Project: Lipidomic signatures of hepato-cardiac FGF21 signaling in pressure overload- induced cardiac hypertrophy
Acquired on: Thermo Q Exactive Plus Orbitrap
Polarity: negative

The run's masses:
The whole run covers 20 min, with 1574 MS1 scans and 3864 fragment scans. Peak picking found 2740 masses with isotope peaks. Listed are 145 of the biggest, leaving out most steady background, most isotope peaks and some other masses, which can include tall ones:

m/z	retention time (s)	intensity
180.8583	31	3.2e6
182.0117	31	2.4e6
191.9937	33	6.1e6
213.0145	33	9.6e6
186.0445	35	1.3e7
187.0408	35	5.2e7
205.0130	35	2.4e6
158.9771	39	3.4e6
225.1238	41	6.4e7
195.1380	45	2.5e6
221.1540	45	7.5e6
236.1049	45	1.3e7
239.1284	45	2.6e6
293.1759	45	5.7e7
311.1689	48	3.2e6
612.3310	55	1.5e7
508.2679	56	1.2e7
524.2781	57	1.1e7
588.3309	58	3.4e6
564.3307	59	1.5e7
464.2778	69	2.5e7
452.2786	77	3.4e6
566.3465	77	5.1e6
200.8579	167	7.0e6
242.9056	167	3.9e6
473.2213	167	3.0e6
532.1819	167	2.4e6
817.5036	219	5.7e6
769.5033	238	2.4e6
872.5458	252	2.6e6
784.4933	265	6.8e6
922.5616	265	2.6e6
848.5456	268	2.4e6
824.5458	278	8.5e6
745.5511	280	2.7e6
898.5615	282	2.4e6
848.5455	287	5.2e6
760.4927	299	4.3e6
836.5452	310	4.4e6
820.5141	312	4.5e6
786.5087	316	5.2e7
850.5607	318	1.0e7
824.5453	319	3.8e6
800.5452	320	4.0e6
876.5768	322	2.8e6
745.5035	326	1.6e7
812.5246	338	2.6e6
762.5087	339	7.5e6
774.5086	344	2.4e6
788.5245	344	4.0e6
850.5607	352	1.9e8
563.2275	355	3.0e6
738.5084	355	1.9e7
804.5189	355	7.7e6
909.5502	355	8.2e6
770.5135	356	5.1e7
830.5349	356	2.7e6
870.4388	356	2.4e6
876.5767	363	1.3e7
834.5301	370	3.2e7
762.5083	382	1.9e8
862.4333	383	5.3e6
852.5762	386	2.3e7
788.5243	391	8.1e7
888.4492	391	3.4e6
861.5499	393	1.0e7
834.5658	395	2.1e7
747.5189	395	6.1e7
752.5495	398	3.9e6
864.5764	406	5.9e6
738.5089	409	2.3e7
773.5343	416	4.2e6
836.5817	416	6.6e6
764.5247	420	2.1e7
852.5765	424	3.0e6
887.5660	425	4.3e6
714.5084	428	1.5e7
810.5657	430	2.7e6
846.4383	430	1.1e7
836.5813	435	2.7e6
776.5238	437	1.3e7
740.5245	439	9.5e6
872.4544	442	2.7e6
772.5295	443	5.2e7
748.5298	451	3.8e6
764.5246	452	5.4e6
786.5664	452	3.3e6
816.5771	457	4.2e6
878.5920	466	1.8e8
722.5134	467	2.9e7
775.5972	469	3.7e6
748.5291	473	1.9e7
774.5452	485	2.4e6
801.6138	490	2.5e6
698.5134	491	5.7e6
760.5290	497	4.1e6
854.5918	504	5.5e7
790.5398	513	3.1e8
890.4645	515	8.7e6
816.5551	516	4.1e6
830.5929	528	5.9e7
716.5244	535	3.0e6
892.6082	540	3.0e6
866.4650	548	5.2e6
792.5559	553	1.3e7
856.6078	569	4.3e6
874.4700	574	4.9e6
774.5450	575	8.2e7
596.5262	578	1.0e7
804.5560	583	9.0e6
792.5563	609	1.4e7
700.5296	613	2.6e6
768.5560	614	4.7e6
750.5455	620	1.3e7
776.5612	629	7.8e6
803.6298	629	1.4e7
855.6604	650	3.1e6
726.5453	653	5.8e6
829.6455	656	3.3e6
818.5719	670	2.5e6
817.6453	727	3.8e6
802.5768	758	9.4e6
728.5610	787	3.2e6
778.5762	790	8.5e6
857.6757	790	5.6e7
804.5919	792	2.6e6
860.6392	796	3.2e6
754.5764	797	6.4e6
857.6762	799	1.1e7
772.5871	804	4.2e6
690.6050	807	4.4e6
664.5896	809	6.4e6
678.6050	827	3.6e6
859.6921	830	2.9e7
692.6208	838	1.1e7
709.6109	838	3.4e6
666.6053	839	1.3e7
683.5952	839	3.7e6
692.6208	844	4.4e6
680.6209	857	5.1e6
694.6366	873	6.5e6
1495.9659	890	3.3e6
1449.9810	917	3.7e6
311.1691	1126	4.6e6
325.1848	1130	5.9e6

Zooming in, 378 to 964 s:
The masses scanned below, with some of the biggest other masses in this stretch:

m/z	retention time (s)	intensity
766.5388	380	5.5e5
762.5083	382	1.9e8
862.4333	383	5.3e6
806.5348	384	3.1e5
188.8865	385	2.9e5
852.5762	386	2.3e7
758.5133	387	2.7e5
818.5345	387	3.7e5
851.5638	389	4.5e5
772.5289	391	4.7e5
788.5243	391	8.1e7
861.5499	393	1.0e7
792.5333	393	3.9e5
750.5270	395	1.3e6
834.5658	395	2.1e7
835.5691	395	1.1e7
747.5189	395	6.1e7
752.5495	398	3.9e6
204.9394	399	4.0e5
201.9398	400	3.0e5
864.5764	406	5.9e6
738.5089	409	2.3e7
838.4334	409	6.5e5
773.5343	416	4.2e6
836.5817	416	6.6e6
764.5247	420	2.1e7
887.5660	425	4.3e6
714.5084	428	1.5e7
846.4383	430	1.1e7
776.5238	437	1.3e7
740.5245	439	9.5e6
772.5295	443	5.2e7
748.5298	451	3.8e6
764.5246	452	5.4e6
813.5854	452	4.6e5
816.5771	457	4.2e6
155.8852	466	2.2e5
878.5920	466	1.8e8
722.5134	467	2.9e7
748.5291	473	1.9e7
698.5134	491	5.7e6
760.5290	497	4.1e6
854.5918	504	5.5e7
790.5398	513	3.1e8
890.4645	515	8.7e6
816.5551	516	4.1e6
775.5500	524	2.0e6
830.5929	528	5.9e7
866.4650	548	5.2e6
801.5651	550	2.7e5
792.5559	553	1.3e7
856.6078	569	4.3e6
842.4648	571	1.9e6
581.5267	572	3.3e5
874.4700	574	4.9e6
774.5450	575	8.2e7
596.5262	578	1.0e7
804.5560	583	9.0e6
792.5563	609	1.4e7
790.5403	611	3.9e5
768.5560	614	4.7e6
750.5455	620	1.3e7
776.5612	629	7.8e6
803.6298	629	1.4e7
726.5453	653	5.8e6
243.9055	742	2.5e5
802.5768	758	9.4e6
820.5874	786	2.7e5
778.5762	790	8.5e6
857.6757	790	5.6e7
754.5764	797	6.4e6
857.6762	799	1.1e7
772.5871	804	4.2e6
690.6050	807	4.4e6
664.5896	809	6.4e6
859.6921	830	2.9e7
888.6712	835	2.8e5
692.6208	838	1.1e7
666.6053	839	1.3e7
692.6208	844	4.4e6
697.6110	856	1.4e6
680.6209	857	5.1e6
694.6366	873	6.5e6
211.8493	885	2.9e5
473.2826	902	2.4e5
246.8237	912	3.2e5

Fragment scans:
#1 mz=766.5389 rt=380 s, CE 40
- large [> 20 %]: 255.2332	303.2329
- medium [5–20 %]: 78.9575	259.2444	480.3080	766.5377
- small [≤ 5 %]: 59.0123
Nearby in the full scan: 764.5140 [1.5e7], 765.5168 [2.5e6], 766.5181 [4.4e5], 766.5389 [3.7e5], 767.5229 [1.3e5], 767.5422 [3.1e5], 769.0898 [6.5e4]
Likely formula C43H78NO8P ([M-H]-, ion C43H77NO8P-). Confidence 0.99. Likely class: Glycerophospholipids. The spectrum may be mixed.
Peak assignments: 255.2332: C16H31O2- | 303.2329: C20H31O2- | 480.3080: C23H47NO7P- | 766.5377: C43H77NO8P- precursor
Candidates for C43H78NO8P [M-H]-, with the chance of each: 17% CCCCCC=CCC=CCC=CCC=CCCCC(=O)OC(COC(=O)CCCCCCCCCCCCCCC)COP(=O)(O)OCCN(C)C | 6% CCC=CCC=CCC=CCC=CCCCCCCC(=O)OCC(COP(=O)(O)OCCN(C)C)OC(=O)CCCCCCCCCCCCCCC | 77% none of these

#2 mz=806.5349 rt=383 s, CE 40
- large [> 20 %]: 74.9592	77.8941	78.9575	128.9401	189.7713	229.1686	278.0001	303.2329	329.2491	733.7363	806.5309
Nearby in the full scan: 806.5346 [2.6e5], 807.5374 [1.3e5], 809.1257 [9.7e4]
A weak lead: PS O-39:6, C45H78NO9P, [M-H]-. Confidence 0.58.
Peak assignments: 303.2329: C20H31O2- | 329.2491: C22H33O2- | 806.5309: C45H77NO9P- precursor

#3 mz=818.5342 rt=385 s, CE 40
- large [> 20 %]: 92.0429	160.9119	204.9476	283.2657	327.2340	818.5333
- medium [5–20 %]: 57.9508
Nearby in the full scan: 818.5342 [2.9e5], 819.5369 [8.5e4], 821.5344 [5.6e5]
Ion formula probably C46H77NO9P-.

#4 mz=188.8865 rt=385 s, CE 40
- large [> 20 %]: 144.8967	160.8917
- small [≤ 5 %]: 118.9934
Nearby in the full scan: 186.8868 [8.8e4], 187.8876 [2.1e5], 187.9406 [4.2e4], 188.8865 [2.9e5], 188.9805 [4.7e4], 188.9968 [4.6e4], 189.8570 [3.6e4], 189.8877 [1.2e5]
Reads as inorganic or metal-containing ion. Confidence 0.80.

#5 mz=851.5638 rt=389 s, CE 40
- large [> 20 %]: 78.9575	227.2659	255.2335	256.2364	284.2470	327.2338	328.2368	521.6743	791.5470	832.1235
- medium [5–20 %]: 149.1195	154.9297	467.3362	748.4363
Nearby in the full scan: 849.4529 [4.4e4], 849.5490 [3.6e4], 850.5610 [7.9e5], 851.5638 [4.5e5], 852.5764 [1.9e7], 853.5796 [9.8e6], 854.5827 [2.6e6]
The ion is C47H81NO10P-. The selected precursor is its M+1 isotope peak.

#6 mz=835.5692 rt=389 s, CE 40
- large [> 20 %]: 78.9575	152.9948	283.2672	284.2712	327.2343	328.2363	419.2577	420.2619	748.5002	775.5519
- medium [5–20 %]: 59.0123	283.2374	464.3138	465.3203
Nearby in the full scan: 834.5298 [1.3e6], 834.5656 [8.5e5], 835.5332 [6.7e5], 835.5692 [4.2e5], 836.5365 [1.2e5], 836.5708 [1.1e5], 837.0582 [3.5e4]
The ion is C47H81NO9P-. The selected precursor is its M+1 isotope peak. The spectrum may be mixed.

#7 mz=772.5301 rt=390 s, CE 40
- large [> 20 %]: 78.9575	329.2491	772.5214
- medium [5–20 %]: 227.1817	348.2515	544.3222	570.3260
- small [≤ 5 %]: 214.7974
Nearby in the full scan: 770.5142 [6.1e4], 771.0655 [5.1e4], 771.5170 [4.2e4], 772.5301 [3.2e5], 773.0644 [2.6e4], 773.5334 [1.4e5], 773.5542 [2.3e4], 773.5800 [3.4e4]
A weak lead: PE O-40:8, C45H76NO7P, [M-H]-. Confidence 0.59.
Peak assignments: 329.2491: C22H33O2- | 772.5214: C45H75NO7P- precursor

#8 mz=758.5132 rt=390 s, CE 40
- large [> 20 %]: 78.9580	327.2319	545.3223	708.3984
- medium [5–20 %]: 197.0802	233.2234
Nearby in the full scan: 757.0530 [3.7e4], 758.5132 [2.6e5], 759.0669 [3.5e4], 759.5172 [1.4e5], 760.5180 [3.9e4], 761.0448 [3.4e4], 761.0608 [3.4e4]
The ion is C44H73NO7P-. This scan alone may not settle the call.

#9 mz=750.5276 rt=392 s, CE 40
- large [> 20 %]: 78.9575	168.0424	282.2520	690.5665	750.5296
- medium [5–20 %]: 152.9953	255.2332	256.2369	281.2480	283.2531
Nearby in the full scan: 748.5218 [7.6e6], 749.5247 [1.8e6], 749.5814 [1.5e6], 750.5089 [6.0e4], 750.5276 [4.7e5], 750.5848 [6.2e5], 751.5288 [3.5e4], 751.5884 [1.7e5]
The ion is C39H77NO10P-. This scan alone may not settle the call. Some main peaks are unassigned, so the spectrum may be mixed. The spectrum may be mixed.

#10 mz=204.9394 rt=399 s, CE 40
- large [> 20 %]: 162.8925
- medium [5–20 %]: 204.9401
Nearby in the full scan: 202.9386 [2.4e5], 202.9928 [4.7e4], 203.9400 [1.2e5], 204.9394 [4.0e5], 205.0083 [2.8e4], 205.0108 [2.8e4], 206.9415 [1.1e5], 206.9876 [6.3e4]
Reads as inorganic or metal-containing ion. Confidence 0.80.

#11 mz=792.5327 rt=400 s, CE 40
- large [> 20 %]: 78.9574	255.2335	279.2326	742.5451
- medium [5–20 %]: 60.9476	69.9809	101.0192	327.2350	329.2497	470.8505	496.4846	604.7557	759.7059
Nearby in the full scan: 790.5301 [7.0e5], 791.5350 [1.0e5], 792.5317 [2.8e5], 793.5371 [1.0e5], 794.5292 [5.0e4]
A weak lead: PC 34:2, C42H80NO8P, [M+Cl]-. Confidence 0.56.
Peak assignments: 255.2335: C16H31O2- | 279.2326: C18H31O2-

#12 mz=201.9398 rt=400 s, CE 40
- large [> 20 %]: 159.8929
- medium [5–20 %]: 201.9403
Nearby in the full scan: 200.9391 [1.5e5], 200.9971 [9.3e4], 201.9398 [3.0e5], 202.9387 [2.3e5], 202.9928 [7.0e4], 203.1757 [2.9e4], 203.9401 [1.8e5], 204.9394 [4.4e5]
Reads as inorganic or metal-containing ion. Confidence 0.80.

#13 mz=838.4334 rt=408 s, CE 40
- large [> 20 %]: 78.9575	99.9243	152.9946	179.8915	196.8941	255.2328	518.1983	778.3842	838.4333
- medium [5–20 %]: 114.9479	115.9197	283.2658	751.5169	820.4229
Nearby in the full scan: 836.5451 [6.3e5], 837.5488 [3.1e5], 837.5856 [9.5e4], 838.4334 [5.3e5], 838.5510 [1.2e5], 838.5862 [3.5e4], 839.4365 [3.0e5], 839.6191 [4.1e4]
Losses from the precursor: H2O to 820.4229. Formula: undetermined. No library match.

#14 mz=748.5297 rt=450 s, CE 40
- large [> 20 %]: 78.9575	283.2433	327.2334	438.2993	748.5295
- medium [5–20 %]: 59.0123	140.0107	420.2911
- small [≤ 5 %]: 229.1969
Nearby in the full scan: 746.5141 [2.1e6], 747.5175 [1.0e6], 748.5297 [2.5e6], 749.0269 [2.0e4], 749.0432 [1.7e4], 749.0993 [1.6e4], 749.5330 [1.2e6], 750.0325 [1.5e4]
Likely formula C43H76NO7P ([M-H]-, ion C43H75NO7P-). Confidence 0.99. Likely class: Glycerophospholipids.
Peak assignments: 229.1969: C17H25- | 283.2433: C21H31- | 327.2334: C22H31O2- | 438.2993: C21H45NO6P- | 748.5295: C43H75NO7P- precursor

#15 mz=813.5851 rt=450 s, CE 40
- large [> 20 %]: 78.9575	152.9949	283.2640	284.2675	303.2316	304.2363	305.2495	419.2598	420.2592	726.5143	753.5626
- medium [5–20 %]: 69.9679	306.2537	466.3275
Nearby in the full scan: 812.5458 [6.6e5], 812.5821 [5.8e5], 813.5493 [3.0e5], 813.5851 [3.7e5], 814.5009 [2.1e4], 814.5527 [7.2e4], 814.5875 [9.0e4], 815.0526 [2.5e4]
The ion is C45H83NO9P-. The selected precursor is its M+1 isotope peak.

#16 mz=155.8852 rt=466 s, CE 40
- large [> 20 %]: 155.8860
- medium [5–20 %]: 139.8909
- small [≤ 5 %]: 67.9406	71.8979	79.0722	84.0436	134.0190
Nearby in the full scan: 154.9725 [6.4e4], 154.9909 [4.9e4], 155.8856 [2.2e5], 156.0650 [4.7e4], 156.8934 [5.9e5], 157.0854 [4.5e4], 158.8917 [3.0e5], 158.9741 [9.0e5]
Reads as inorganic or metal-containing ion. Confidence 0.65.

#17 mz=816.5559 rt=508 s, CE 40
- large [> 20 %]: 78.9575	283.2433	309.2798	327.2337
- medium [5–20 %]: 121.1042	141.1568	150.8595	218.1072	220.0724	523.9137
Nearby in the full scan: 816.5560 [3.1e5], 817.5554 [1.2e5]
Likely formula C47H80NO8P ([M-H]-, ion C47H79NO8P-). Confidence 0.96. Likely class: Glycerophospholipids.
Peak assignments: 283.2433: C21H31- | 309.2798: C20H37O2- | 327.2337: C22H31O2-

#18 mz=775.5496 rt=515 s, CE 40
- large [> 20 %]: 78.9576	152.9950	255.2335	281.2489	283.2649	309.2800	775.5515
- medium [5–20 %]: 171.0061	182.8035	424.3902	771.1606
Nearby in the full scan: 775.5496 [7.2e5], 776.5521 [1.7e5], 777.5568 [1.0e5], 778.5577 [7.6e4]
Fragments are those of a phosphatidylglycerol (or its isomer BMP). Mass fits PG 36:1, C42H81O10P, as [M-H]-.
Peak assignments: 152.9950: C3H6O5P- | 171.0061: C3H8O6P- | 255.2335: C16H31O2- | 281.2489: C18H33O2- | 283.2649: C18H35O2- | 309.2800: C20H37O2- | 775.5515: C42H80O10P- precursor

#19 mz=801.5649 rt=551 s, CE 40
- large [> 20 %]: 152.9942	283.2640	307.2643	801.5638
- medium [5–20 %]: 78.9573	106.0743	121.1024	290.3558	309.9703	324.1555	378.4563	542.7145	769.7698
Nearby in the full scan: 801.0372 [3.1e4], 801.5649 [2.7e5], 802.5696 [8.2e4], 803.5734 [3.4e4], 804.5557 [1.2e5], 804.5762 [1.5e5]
Fragments are those of a phosphatidylglycerol (or its isomer BMP). Mass fits PG 18:0_20:2, C44H83O10P, as [M-H]-. Double-bond positions are not determined.
Peak assignments: 121.1024: C9H13- | 283.2640: C18H35O2- | 307.2643: C20H35O2- | 801.5638: C44H82O10P- precursor

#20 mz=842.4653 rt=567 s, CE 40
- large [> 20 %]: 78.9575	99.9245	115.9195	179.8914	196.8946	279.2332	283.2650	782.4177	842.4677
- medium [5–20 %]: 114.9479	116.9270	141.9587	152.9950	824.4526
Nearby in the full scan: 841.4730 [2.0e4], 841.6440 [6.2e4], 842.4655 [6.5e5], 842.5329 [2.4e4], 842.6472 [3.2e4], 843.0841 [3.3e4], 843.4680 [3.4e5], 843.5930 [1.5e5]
Losses from the precursor: H2O to 824.4526. Formula: undetermined. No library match.

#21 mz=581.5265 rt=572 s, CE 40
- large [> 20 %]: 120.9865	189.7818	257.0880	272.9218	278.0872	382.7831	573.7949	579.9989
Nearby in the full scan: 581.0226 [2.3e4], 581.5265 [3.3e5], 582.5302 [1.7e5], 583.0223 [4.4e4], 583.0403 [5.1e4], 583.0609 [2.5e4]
Reads as inorganic or metal-containing ion. Confidence 0.65.

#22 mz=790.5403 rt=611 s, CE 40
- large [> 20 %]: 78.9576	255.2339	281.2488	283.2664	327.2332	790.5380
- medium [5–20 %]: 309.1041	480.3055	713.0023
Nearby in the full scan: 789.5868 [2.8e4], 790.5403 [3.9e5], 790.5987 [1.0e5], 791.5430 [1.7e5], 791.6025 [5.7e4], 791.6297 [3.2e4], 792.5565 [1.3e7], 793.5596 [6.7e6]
The ion is C45H77NO8P-.

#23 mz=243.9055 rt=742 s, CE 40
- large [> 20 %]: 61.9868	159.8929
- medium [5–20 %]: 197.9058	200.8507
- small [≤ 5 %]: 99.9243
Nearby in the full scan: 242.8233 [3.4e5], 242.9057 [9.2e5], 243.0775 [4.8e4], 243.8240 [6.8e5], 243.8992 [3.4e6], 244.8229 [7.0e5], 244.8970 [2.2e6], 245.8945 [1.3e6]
Reads as inorganic or metal-containing ion. Confidence 0.80. The spectrum may be mixed.

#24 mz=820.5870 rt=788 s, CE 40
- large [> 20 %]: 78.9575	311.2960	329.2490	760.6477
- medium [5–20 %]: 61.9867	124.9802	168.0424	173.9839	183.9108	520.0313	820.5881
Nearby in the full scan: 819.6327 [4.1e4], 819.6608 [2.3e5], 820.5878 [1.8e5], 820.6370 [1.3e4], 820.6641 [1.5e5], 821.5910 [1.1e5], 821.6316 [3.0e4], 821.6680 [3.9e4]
The ion is C47H83NO8P-. Some main peaks are unassigned, so the spectrum may be mixed.

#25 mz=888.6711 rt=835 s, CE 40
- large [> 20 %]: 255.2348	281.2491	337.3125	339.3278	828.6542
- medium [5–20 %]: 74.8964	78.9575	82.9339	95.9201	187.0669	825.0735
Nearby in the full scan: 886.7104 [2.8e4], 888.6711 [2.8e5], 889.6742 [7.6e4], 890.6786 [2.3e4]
Likely formula C48H94NO8P ([M+HCOO]-, ion C49H95NO10P-).

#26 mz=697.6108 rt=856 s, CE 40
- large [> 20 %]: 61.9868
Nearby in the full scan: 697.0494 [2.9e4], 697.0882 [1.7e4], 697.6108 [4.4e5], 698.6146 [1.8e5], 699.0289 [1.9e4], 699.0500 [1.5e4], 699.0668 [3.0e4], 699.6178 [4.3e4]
Ion formula probably C41H81N2O6-. Another ion of the same compound would help confirm this. Some main peaks are unassigned, so the spectrum may be mixed.

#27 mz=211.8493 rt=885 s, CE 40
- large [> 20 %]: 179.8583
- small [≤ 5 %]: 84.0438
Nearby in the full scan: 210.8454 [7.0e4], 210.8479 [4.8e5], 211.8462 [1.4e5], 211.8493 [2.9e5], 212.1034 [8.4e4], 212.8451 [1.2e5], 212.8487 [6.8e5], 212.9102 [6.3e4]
Reads as inorganic or metal-containing ion. Confidence 0.80.

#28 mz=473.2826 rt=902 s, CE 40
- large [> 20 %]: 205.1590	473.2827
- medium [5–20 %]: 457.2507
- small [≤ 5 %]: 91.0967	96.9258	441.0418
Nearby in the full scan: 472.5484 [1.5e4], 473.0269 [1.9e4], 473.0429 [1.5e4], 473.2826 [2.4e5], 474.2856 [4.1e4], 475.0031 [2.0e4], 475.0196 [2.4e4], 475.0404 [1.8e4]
Tentative formulas, best first: C28H42O4P- 0.68. The first would be C28H43O4P as [M-H]-. Assuming C28H42O4P-: assigned product ions: 457.2507 C27H38O4P-, 205.1590 C14H21O-. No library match.

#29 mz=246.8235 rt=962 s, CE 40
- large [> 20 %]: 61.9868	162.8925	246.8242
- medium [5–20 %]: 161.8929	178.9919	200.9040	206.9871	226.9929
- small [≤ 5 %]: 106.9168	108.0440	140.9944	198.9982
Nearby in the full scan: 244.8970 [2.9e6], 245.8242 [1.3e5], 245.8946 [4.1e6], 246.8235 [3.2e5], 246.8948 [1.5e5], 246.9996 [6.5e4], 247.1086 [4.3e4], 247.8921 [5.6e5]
Reads as inorganic or metal-containing ion. Confidence 0.80. The spectrum may be mixed.

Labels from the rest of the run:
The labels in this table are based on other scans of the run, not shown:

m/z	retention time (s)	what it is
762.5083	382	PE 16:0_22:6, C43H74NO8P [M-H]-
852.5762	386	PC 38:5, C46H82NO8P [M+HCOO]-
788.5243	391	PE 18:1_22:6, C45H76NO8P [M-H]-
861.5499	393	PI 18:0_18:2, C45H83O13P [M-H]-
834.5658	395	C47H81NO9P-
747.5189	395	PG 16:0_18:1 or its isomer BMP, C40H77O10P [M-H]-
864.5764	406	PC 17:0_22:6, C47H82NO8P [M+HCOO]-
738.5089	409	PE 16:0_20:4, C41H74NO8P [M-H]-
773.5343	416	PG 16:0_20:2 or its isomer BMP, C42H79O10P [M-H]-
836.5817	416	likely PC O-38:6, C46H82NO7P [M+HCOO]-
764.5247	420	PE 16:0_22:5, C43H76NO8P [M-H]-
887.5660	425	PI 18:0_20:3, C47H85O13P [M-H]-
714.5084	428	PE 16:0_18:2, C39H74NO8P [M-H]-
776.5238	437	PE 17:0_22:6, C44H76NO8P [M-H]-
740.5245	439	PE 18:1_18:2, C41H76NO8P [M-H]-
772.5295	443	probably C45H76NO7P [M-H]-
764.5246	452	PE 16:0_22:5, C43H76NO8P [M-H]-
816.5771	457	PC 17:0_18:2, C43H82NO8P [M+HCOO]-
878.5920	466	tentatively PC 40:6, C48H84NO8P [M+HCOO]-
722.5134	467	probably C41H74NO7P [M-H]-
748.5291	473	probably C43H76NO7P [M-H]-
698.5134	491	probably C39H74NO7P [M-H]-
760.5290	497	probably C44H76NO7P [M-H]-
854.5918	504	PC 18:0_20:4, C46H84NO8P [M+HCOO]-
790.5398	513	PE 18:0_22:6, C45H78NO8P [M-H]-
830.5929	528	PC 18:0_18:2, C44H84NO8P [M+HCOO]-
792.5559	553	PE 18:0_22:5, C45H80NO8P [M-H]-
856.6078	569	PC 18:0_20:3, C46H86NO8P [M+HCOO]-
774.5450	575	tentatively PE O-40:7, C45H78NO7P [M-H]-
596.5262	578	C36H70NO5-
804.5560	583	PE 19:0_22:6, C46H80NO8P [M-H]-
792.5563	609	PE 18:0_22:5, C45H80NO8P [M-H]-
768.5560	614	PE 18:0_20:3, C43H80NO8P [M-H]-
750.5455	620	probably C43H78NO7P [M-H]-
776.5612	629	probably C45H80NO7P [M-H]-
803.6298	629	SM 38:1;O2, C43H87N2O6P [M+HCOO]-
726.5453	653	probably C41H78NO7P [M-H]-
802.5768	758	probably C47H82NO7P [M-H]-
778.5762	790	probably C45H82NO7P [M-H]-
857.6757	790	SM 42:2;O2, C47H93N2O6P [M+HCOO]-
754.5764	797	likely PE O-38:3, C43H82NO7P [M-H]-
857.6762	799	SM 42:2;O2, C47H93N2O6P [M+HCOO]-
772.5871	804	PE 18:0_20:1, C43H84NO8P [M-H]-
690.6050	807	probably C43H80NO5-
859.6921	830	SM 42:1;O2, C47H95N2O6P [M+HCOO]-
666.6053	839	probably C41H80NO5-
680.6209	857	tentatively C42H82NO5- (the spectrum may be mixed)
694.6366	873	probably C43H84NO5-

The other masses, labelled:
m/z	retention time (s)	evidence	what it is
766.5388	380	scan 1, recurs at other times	probably C43H78NO8P [M-H]- (the spectrum may be mixed) (perhaps background, or a peak's tail)
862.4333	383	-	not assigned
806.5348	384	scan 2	tentatively PS O-39:6, C45H78NO9P [M-H]-
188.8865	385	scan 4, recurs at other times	probably an inorganic or metal-containing ion (perhaps background, or a peak's tail)
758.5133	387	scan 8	probably C44H73NO7P-
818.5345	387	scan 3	tentatively C46H77NO9P-
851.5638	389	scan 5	perhaps an isotope peak of C47H81NO10P-
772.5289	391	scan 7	tentatively PE O-40:8, C45H76NO7P [M-H]-
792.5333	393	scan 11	tentatively PC 34:2, C42H80NO8P [M+Cl]-
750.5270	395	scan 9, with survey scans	probably an isotope peak of 747.5189, and not the ion that its scan alone suggests
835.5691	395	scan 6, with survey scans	probably an isotope peak of 834.5658
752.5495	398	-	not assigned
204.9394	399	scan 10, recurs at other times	probably an inorganic or metal-containing ion (perhaps background, or a peak's tail)
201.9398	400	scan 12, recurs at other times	probably an inorganic or metal-containing ion (perhaps background, or a peak's tail)
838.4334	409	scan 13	not assigned
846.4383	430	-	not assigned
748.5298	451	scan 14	probably C43H76NO7P [M-H]-
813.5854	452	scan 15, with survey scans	probably an isotope peak of 812.5822
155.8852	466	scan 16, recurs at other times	probably an inorganic or metal-containing ion (perhaps background, or a peak's tail)
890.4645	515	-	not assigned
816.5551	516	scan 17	probably C47H80NO8P [M-H]-
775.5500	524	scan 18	PG 36:1 or its isomer BMP, C42H81O10P [M-H]-
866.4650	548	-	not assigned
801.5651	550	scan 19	PG 18:0_20:2 or its isomer BMP, C44H83O10P [M-H]-
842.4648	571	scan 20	not assigned
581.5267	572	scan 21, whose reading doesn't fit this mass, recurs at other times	not assigned (perhaps background, or a peak's tail)
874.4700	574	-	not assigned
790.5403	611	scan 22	probably C45H77NO8P-
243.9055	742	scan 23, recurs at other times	probably an inorganic or metal-containing ion (perhaps background, or a peak's tail)
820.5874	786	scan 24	probably C47H83NO8P- (the spectrum may be mixed)
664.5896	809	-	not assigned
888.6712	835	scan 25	probably C48H94NO8P [M+HCOO]-
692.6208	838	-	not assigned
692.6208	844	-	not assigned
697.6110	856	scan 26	tentatively C41H81N2O6- (the spectrum may be mixed)
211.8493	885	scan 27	probably an inorganic or metal-containing ion
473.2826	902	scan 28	not assigned
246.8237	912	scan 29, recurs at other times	probably an inorganic or metal-containing ion (perhaps background, or a peak's tail)